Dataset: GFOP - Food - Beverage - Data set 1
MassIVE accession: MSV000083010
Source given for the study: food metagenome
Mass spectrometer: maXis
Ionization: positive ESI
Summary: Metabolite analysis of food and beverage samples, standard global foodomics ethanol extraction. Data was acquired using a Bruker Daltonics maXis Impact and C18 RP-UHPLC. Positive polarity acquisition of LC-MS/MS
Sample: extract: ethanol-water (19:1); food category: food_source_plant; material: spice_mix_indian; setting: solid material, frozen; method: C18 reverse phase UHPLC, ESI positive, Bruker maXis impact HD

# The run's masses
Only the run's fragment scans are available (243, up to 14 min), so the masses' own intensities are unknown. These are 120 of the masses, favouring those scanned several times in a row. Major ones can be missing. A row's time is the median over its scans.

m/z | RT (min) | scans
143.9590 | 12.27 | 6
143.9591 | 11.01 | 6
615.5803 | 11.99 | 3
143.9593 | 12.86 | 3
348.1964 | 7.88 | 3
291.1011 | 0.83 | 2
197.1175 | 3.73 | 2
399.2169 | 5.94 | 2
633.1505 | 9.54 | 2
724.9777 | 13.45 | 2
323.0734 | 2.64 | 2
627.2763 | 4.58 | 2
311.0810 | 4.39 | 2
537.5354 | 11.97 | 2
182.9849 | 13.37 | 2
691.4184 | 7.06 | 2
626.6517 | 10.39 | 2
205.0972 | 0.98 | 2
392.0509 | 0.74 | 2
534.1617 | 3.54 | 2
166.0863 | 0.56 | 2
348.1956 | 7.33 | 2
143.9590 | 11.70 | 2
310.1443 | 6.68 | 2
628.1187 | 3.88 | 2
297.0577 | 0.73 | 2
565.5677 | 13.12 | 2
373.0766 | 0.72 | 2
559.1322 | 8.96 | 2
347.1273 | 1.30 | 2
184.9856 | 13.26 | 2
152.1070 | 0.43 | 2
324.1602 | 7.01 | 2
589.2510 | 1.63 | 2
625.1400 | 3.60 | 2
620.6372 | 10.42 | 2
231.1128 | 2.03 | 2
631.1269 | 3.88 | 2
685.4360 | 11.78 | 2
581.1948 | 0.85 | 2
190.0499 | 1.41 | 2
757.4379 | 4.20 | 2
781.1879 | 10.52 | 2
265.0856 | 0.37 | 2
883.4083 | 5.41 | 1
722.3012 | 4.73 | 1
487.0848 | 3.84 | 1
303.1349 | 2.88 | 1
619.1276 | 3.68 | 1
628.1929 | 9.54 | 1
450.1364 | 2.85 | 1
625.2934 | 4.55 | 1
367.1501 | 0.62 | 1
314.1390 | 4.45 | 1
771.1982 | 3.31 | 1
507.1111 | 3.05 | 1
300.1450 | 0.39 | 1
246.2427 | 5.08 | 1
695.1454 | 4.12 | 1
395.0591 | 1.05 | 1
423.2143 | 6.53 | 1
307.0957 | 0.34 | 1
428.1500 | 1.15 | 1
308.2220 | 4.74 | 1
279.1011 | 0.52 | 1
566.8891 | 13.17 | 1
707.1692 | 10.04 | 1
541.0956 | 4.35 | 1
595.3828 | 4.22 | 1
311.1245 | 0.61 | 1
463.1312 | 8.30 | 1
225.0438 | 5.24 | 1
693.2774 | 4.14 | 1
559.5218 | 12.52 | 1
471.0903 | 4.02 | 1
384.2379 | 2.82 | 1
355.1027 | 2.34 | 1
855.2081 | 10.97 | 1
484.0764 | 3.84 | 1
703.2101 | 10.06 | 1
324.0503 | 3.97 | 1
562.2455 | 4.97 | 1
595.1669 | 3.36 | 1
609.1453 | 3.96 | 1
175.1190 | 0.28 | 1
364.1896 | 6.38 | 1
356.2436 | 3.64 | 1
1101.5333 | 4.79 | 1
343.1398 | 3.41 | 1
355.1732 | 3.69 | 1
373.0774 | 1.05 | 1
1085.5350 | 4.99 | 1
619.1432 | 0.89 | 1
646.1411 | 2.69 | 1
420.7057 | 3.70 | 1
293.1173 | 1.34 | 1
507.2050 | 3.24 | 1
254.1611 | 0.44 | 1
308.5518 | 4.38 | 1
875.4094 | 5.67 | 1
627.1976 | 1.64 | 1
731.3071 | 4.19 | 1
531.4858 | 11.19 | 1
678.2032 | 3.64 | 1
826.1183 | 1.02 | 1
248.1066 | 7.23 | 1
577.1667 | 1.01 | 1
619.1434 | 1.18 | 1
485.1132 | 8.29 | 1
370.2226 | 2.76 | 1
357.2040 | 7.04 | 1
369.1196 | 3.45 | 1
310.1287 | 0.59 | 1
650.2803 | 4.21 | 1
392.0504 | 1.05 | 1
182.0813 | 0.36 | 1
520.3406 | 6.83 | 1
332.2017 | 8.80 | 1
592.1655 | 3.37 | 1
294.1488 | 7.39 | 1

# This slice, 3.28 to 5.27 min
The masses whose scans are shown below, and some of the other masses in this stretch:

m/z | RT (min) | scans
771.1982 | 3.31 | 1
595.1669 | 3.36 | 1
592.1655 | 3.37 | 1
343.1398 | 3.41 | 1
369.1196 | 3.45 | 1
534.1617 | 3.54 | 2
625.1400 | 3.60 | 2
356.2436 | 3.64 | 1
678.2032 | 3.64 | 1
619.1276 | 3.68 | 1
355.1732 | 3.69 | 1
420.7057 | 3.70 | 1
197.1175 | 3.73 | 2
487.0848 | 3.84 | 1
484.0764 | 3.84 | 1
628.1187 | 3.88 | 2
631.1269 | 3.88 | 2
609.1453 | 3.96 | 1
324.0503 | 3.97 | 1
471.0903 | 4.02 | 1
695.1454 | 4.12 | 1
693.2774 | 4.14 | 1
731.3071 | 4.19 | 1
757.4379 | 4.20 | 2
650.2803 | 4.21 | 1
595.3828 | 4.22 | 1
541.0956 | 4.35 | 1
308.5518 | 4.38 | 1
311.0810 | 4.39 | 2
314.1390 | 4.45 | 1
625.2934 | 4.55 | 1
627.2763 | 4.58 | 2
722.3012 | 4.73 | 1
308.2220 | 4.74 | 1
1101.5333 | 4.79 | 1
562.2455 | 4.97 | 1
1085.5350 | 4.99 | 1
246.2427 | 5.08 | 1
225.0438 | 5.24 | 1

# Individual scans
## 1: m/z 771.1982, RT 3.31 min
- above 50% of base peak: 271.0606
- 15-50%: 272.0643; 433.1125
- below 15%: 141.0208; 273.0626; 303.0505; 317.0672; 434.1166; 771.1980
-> Ion C33H39O21+, likely [M+H]+ of C33H38O21; structure open.
Annotated peaks: 271.0606 = C15H11O5+; 303.0505 = C15H11O7+; 433.1125 = C21H21O10+; 771.1980 = precursor

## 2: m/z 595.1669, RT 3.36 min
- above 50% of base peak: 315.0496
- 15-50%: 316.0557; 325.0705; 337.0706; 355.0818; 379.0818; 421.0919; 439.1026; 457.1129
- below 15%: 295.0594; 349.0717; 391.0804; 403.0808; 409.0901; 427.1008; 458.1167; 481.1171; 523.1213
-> Ion formula C27H31O15+; adduct and structure open.
Annotated peaks: 295.0594 = C17H11O5+; 315.0496 = C16H11O7+; 325.0705 = C18H13O6+; 337.0706 = C19H13O6+; 355.0818 = C19H15O7+; 457.1129 = C23H21O10+ (C4H10O5 lost); 481.1171 = C18H25O15+ (C9H6 lost)

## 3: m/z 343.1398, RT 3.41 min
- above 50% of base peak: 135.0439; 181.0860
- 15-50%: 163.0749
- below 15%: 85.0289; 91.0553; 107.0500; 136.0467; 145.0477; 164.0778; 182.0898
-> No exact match. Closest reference: 1-(4-hydroxyphenyl)-3-[(2R,3R,4S,5S,6R)-3,4,5-trihydroxy-6-(hydroxymethyl)oxan-2-yl]oxypropan-1-one, O=C(CCOC1OC(CO)C(O)C(O)C1O)c1ccc(O)cc1 ([M+H]+ 329.1231), shifted by +14.0157 (+CH2). That gives C16H22O8 ([M+H]+). Probably one more CH2 (methylated form or homolog); the site is not known. The scaffold is a hypothesis.
Annotated peaks: 85.0289 = C4H5O2+; 135.0439 = C8H7O2+; 163.0749 = C10H11O2+ (C6H12O6 lost); 181.0860 = C10H13O3+ (C6H10O5 lost)

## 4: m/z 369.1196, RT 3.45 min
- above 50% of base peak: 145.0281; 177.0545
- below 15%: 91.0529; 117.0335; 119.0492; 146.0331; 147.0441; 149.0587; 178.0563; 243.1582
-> [M+H]+ of 4-Feruloylquinic acid (C17H20O9); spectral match. O(C(=O)C=Cc1ccc(O)c(OC)c1)C1C(O)CC(O)(C(=O)O)CC1O Could also be 3-O-Feruloylquinic acid (COc1cc(C=CC(=O)OC2CC(O)(C(=O)O)CC(O)C2O)ccc1O).
Annotated peaks: 117.0335 = C8H5O+; 145.0281 = C9H5O2+; 177.0545 = C10H9O3+ (C7H12O6 lost)

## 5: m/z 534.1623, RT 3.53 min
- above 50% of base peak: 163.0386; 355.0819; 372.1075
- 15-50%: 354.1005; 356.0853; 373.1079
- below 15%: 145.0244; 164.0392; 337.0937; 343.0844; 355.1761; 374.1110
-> Ion C25H28NO12+, likely [M+H]+ of C25H27NO12; structure open.
Annotated peaks: 163.0386 = C9H7O3+; 355.0819 = C19H15O7+ (C6H13NO5 lost); 372.1075 = C19H18NO7+ (C6H10O5 lost)

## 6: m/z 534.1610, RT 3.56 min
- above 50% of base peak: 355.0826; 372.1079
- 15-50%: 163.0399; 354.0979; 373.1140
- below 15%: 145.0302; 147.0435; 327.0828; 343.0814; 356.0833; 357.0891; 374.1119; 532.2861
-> Ion C25H28NO12+, likely [M+H]+ of C25H27NO12; structure open.
Annotated peaks: 147.0435 = C9H7O2+; 163.0399 = C9H7O3+; 343.0814 = C18H15O7+ (C7H13NO5 lost); 354.0979 = C19H16NO6+ (C6H12O6 lost); 355.0826 = C19H15O7+ (C6H13NO5 lost); 372.1079 = C19H18NO7+ (C6H10O5 lost)

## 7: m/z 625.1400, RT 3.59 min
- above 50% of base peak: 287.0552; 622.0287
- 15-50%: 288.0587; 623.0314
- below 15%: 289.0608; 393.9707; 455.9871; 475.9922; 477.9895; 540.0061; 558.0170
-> Ion C27H29O17+, likely [M+H]+ of C27H28O17; structure open. Some main peaks are unassigned, so the spectrum may be mixed.

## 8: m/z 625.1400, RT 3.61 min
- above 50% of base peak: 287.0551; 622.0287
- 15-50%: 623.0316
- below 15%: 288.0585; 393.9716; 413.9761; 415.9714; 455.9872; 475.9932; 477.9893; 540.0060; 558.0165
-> Ion C27H29O17+, likely [M+H]+ of C27H28O17; structure open. Some main peaks are unassigned, so the spectrum may be mixed.

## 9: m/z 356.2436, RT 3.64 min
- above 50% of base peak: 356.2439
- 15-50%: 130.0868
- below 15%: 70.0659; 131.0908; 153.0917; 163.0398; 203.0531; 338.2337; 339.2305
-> Ion formula C19H34NO5+; adduct and structure open.
Annotated peaks: 70.0659 = C4H8N+; 130.0868 = C6H12NO2+; 153.0917 = C9H13O2+; 163.0398 = C9H7O3+; 338.2337 = C19H32NO4+ (H2O lost); 356.2439 = precursor

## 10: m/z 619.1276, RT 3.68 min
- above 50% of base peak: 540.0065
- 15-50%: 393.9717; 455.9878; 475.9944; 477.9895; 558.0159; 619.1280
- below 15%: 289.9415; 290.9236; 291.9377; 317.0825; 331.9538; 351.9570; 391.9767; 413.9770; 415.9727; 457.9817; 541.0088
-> Reads as inorganic or metal-containing ion.

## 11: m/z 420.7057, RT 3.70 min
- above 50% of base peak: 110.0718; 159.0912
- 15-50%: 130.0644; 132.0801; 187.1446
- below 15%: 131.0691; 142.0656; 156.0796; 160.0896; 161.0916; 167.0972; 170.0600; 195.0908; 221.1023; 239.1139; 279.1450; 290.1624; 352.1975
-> Small ions: 161.0916 C6H13N2O3+, 159.0912 C10H11N2+. Formula: undetermined. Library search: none.

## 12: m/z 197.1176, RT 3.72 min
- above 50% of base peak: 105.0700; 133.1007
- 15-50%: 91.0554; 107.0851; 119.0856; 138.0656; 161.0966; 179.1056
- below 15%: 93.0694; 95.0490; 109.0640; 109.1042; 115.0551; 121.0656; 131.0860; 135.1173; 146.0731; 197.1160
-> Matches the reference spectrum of Loliolide. Formula C11H16O3, ion [M+H]+, structure CC1(C)CC(O)CC2(C)OC(=O)C=C12. Compound class: Organoheterocyclic compounds > Benzofurans.
Annotated peaks: 93.0694 = C7H9+ (C4H8O3 lost); 95.0490 = C6H7O+ (C5H10O2 lost); 105.0700 = C8H9+ (C3H8O3 lost); 107.0851 = C8H11+ (C3H6O3 lost); 109.0640 = C7H9O+ (C4H8O2 lost); 115.0551 = C9H7+; 119.0856 = C9H11+ (C2H6O3 lost); 121.0656 = C8H9O+ (C3H8O2 lost); 131.0860 = C10H11+; 133.1007 = C10H13+ (CH2O2 + H2O lost); 135.1173 = C10H15+ (CH2O3 lost); 161.0966 = C11H13O+ (2 H2O lost); 197.1160 = precursor

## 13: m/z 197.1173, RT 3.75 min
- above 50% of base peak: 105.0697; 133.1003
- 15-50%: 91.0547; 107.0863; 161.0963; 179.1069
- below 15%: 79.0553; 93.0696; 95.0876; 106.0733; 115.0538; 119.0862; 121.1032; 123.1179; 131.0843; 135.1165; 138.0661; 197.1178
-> Putatively Loliolide (C11H16O3, [M+H]+): CC1(C)CC(O)CC2(C)OC(=O)C=C12. (Organoheterocyclic compounds / Benzofurans).
Annotated peaks: 91.0547 = C7H7+ (C4H10O3 lost); 93.0696 = C7H9+ (C4H8O3 lost); 105.0697 = C8H9+ (C3H8O3 lost); 107.0863 = C8H11+ (C3H6O3 lost); 115.0538 = C9H7+; 119.0862 = C9H11+ (C2H6O3 lost); 133.1003 = C10H13+ (CH2O2 + H2O lost); 135.1165 = C10H15+ (CH2O3 lost); 161.0963 = C11H13O+ (2 H2O lost); 179.1069 = C11H15O2+ (H2O lost); 197.1178 = precursor

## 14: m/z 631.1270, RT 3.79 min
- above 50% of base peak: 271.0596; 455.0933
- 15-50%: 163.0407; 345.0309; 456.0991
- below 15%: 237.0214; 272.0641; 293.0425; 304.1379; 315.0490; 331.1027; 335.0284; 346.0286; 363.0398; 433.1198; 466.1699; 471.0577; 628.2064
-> Ion C27H28NaO16+, likely [M+Na]+ of C27H28O16; structure open.
Annotated peaks: 237.0214 = C5H10NaO9+; 271.0596 = C15H11O5+; 293.0425 = C15H10NaO5+; 315.0490 = C16H11O7+; 331.1027 = C14H19O9+; 363.0398 = C9H15O15+; 455.0933 = C21H20NaO10+ (C6H8O6 lost); 471.0577 = C22H15O12+

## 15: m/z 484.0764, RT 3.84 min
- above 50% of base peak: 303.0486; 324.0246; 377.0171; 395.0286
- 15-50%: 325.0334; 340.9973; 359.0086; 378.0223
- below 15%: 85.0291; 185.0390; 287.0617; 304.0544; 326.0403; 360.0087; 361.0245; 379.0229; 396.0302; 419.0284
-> Small ions: 85.0291 C4H5O2+. Candidate ion formulas, none certain: C13H24N3NaO11PS+ 0.22. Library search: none.

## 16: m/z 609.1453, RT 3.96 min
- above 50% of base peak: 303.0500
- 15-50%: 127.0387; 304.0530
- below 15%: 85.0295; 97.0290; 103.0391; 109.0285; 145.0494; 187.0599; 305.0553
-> Comes out with scan 14, and together they fit one molecule, C27H28O16, as [M+Na]+ there and [M+H]+ here. Tentatively CC(O)(CC(=O)O)CC(=O)OCC1OC(Oc2c(-c3ccc(O)c(O)c3)oc3cc(O)cc(O)c3c2=O)C(O)C(O)C1O or a related isomer (C27H28O16, [M+H]+).
Annotated peaks: 103.0391 = C4H7O3+; 127.0387 = C6H7O3+; 145.0494 = C6H9O4+; 303.0500 = C15H11O7+
Candidates for C27H28O16 [M+H]+, with the chance of each: CC(O)(CC(=O)O)CC(=O)OCC1OC(Oc2c(-c3ccc(O)c(O)c3)oc3cc(O)cc(O)c3c2=O)C(O)C(O)C1O 34%; other 66%

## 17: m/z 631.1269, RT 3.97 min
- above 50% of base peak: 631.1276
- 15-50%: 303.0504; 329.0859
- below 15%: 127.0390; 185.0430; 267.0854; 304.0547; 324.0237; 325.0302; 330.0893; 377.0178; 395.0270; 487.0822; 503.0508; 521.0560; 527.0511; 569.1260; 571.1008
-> Appears at about the same time as scan 16, and together they fit one molecule, C27H28O16, as [M+H]+ there and [M+Na]+ here. The ion is then C27H28NaO16+.
Annotated peaks: 127.0390 = C6H7O3+; 185.0430 = C6H10NaO5+; 267.0854 = C13H15O6+; 303.0504 = C15H11O7+; 324.0237 = C15H9NaO7+•; 329.0859 = C14H17O9+; 521.0560 = C22H17O15+ (C5H11NaO lost); 569.1260 = C26H26NaO13+ (CH2O3 lost); 631.1276 = precursor

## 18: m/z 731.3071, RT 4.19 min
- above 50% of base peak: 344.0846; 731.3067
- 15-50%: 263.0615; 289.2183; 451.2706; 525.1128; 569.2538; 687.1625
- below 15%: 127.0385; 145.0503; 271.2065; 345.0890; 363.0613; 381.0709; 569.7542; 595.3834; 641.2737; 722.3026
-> Neutral losses: C6H10O5 to 569.2538. Formula: undetermined. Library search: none.

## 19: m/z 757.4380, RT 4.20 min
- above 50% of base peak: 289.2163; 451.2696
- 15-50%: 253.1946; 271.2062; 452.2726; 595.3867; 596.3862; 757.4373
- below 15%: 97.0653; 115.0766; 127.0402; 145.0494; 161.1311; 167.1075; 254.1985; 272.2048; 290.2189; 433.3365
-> Tentatively CC1CCC2(OC1)OC1CC3C4CC(OC5OC(CO)C(OC6OC(CO)C(O)C(O)C6O)C(O)C5O)C5CC(O)CCC5(C)C4CCC3(C)C1C2C or a related isomer (C39H64O14, [M+H]+). Class: Steroids and steroid derivatives.
Annotated peaks: 97.0653 = C6H9O+; 145.0494 = C6H9O4+; 167.1075 = C10H15O2+; 253.1946 = C19H25+; 271.2062 = C19H27O+; 289.2163 = C19H29O2+; 451.2696 = C25H39O7+; 757.4373 = precursor

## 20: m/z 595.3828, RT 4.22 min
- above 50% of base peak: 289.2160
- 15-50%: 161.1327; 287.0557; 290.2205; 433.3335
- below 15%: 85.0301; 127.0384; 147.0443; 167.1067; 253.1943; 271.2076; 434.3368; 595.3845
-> Ion C33H55O9+, likely [M+H]+ of C33H54O9; structure open.
Annotated peaks: 127.0384 = C6H7O3+; 147.0443 = C9H7O2+; 161.1327 = C12H17+; 167.1067 = C10H15O2+; 253.1943 = C19H25+; 287.0557 = C15H11O6+; 289.2160 = C19H29O2+; 595.3845 = precursor

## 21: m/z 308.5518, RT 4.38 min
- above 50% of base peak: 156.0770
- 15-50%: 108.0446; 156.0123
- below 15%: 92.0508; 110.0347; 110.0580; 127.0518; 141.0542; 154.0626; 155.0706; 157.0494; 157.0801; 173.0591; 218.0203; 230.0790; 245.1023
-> Small ions: 108.0446 C6H6NO+. Formula: undetermined. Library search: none.

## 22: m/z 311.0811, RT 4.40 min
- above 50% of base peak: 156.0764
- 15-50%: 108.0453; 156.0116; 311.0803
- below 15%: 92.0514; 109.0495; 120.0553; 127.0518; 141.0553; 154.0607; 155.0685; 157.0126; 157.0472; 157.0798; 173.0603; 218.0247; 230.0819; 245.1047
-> [M+H]+ of C12H14N4O4S, probably Sulfadimethoxine, COc1cc(NS(=O)(=O)c2ccc(N)cc2)nc(OC)n1. Class: Benzene and substituted derivatives.
Annotated peaks: 108.0453 = C6H6NO+; 141.0553 = C7H9O3+ (C5H6N4OS lost); 154.0607 = C6H8N3O2+ (C6H7NO2S lost); 156.0116 = C6H6NO2S+ (C6H9N3O2 lost); 156.0764 = C6H10N3O2+ (C6H5NO2S lost); 311.0803 = precursor
Candidates for C12H14N4O4S [M+H]+, with the chance of each: Sulfadimethoxine, COc1cc(NS(=O)(=O)c2ccc(N)cc2)nc(OC)n1 79%; sulphamoprine, COc1cc(OC)nc(NS(=O)(=O)c2ccc(N)cc2)n1 9%; Sulfadoxine, COc1ncnc(NS(=O)(=O)c2ccc(N)cc2)c1OC 5%; other 7%

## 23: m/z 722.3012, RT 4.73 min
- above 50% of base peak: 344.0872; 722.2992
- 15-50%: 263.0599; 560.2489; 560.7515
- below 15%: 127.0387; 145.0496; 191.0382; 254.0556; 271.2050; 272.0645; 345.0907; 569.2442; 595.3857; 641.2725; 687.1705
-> Neutral losses: C6H10O5 to 560.2489. Small ions: 145.0496 C6H9O4+, 127.0387 C6H7O3+. Formula: undetermined. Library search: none.

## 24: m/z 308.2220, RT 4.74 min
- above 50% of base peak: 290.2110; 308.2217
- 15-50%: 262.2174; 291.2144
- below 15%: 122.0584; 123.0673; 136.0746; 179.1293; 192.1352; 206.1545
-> Ion C18H30NO3+, likely [M+H]+ of C18H29NO3; structure open.
Annotated peaks: 206.1545 = C13H20NO+ (C5H10O2 lost); 262.2174 = C17H28NO+ (CH2O2 lost); 290.2110 = C18H28NO2+ (H2O lost); 308.2217 = precursor

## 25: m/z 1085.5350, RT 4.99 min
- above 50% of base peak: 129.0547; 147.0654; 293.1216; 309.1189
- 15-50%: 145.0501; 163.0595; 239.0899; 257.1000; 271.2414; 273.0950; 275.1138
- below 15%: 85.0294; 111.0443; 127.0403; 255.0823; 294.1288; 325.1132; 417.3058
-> Tentative: Capsianoside ii (C50H84O25, [M+H]+), C=CC(C)(CCC=C(C)CCC=C(C)CCC=C(C)COC1OC(C)C(O)C(OC2OC(COC3OC(C)C(O)C(O)C3O)C(O)C(O)C2O)C1O)OC1OC(CO)C(O)C(O)C1OC1OC(CO)C(O)C(O)C1O, or a close isomer.
Annotated peaks: 85.0294 = C4H5O2+; 111.0443 = C6H7O2+; 129.0547 = C6H9O3+; 145.0501 = C6H9O4+; 147.0654 = C6H11O4+; 163.0595 = C6H11O5+; 271.2414 = C20H31+; 309.1189 = C12H21O9+; 325.1132 = C12H21O10+

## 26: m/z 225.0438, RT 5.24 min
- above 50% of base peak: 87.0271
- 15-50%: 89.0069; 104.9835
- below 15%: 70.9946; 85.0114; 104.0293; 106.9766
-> Best ion formula, uncertain: C8H17OS3+. Class: Sulfoxides.
Annotated peaks: 70.9946 = C3H3S+; 85.0114 = C4H5S+; 87.0271 = C4H7S+ (C4H10OS2 lost); 104.9835 = C3H5S2+ (C5H12OS lost)
Candidates for C8H16OS3 [M+H]+, with the chance of each: Foetisulfide A, CCC(C)SSCC=C[S+](C)[O-] 43%; other 57%

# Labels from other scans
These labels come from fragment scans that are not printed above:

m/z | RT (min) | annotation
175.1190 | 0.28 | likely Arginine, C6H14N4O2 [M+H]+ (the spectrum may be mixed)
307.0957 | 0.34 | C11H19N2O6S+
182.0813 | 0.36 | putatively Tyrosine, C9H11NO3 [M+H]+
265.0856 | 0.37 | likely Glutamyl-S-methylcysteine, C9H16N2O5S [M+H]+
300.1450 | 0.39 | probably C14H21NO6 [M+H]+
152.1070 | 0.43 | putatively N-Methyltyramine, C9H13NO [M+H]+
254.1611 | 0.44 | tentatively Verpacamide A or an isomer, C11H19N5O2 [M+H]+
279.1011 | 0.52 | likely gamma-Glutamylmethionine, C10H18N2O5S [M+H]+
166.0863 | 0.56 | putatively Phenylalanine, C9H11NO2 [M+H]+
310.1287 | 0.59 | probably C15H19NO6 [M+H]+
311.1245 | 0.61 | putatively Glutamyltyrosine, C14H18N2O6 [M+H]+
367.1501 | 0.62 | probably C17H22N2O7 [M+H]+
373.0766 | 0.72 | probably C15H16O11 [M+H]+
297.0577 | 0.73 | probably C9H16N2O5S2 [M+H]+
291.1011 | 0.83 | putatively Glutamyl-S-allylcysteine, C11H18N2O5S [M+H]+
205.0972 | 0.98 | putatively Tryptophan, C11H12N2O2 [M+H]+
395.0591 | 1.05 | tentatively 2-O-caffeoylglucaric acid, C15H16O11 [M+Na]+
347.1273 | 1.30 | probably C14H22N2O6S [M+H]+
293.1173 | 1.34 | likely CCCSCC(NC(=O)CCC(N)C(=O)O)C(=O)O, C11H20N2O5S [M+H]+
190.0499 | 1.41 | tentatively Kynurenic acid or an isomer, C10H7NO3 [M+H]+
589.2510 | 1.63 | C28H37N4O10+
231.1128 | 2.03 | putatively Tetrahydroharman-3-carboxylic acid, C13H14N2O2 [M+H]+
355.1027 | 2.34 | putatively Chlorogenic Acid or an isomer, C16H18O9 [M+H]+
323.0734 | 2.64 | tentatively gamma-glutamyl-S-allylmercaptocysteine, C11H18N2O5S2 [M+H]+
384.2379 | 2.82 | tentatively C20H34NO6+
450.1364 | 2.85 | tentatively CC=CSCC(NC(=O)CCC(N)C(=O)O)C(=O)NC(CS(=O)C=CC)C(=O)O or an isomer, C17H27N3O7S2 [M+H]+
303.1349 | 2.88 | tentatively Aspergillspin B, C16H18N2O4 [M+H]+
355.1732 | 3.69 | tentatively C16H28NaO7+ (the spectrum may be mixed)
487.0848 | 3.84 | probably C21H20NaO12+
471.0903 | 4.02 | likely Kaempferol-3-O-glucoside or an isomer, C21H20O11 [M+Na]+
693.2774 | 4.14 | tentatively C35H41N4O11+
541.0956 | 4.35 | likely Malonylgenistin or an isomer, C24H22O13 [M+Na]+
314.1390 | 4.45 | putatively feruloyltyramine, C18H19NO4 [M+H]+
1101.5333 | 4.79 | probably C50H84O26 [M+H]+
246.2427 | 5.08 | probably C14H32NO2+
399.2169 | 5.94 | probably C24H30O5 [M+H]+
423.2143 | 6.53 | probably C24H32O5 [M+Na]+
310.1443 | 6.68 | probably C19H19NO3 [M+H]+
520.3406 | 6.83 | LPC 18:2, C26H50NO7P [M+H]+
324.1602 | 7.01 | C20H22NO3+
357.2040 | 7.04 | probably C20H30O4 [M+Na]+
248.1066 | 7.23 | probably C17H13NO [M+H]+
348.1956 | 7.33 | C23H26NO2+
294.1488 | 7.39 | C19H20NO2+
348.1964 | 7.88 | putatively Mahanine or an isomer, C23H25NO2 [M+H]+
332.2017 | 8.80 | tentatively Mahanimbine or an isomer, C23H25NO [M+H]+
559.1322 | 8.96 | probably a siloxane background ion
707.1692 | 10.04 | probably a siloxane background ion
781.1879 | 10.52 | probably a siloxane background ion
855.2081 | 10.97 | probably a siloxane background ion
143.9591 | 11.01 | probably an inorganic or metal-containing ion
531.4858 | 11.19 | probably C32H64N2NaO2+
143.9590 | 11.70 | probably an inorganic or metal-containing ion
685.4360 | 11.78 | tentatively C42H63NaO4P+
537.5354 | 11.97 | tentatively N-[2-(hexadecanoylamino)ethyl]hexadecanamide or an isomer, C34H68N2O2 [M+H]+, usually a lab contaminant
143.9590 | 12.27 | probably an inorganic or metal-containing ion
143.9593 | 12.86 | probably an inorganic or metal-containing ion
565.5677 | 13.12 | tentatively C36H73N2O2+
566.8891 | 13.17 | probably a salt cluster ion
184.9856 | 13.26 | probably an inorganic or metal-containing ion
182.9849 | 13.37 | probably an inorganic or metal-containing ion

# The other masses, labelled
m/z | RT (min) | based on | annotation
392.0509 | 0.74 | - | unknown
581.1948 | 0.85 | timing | probably [2M+H]+ of the molecule that gives 291.1011 (putatively Glutamyl-S-allylcysteine)
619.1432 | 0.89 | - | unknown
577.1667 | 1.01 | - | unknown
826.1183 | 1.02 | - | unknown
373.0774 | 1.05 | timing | probably [M+H]+ of the molecule that gives 395.0591 (tentatively 2-O-caffeoylglucaric acid)
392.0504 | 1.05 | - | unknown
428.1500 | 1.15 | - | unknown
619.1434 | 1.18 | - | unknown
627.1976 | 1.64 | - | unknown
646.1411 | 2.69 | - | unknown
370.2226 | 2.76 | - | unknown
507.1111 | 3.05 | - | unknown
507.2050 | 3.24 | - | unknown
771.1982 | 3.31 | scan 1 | probably C33H38O21 [M+H]+
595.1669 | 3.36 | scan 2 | C27H31O15+
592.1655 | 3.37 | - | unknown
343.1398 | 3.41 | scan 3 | probably C16H22O8 [M+H]+
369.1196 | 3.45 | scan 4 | putatively 4-Feruloylquinic acid or an isomer, C17H20O9 [M+H]+
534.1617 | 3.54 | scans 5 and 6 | probably C25H27NO12 [M+H]+
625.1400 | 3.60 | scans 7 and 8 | probably C27H28O17 [M+H]+ (the spectrum may be mixed)
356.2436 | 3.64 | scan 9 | C19H34NO5+
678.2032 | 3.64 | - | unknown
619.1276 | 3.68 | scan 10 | probably an inorganic or metal-containing ion
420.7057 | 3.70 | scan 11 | unknown
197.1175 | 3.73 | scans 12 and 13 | putatively Loliolide, C11H16O3 [M+H]+
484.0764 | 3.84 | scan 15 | unknown
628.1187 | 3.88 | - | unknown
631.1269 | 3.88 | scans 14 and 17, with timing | probably [M+Na]+ of the molecule that gives 609.1453 (C27H28O16)
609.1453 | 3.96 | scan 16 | tentatively CC(O)(CC(=O)O)CC(=O)OCC1OC(Oc2c(-c3ccc(O)c(O)c3)oc3cc(O)cc(O)c3c2=O)C(O)C(O)C1O or an isomer, C27H28O16 [M+H]+
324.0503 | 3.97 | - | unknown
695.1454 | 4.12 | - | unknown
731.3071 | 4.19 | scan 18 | unknown
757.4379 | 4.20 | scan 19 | tentatively CC1CCC2(OC1)OC1CC3C4CC(OC5OC(CO)C(OC6OC(CO)C(O)C(O)C6O)C(O)C5O)C5CC(O)CCC5(C)C4CCC3(C)C1C2C or an isomer, C39H64O14 [M+H]+
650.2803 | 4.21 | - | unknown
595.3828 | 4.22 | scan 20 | probably C33H54O9 [M+H]+
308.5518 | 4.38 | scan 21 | unknown
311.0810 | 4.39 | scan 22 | likely Sulfadimethoxine, C12H14N4O4S [M+H]+, often an added standard
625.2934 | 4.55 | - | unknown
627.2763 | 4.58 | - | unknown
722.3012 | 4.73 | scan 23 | unknown
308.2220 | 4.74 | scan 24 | probably C18H29NO3 [M+H]+
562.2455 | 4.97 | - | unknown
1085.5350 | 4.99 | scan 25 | tentatively Capsianoside ii or an isomer, C50H84O25 [M+H]+
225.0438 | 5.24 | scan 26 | tentatively C8H17OS3+
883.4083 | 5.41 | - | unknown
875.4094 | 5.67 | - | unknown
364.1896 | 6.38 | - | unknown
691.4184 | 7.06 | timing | probably [2M+Na]+ of the molecule that gives 357.2040 (C20H30O4)
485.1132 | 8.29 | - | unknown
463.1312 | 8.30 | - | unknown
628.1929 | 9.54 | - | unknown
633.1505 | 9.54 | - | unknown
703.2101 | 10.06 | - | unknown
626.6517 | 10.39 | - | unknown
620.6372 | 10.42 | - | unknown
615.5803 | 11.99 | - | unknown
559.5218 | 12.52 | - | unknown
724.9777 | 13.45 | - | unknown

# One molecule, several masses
- At 0.83 min, 2 masses probably come from one molecule, putatively Glutamyl-S-allylcysteine (C11H18N2O5S): 291.1011 [M+H]+ and 581.1948 [2M+H]+.
- At 1.05 min, 2 masses probably come from one molecule, tentatively 2-O-caffeoylglucaric acid (C15H16O11): 395.0591 [M+Na]+ and 373.0774 [M+H]+.
- At 3.96 min, 2 masses probably come from one molecule, tentatively CC(O)(CC(=O)O)CC(=O)OCC1OC(Oc2c(-c3ccc(O)c(O)c3)oc3cc(O)cc(O)c3c2=O)C(O)C(O)C1O or an isomer (C27H28O16): 609.1453 [M+H]+ and 631.1269 [M+Na]+.
- At 7.04 min, 2 masses probably come from one molecule, C20H30O4: 357.2040 [M+Na]+ and 691.4184 [2M+Na]+.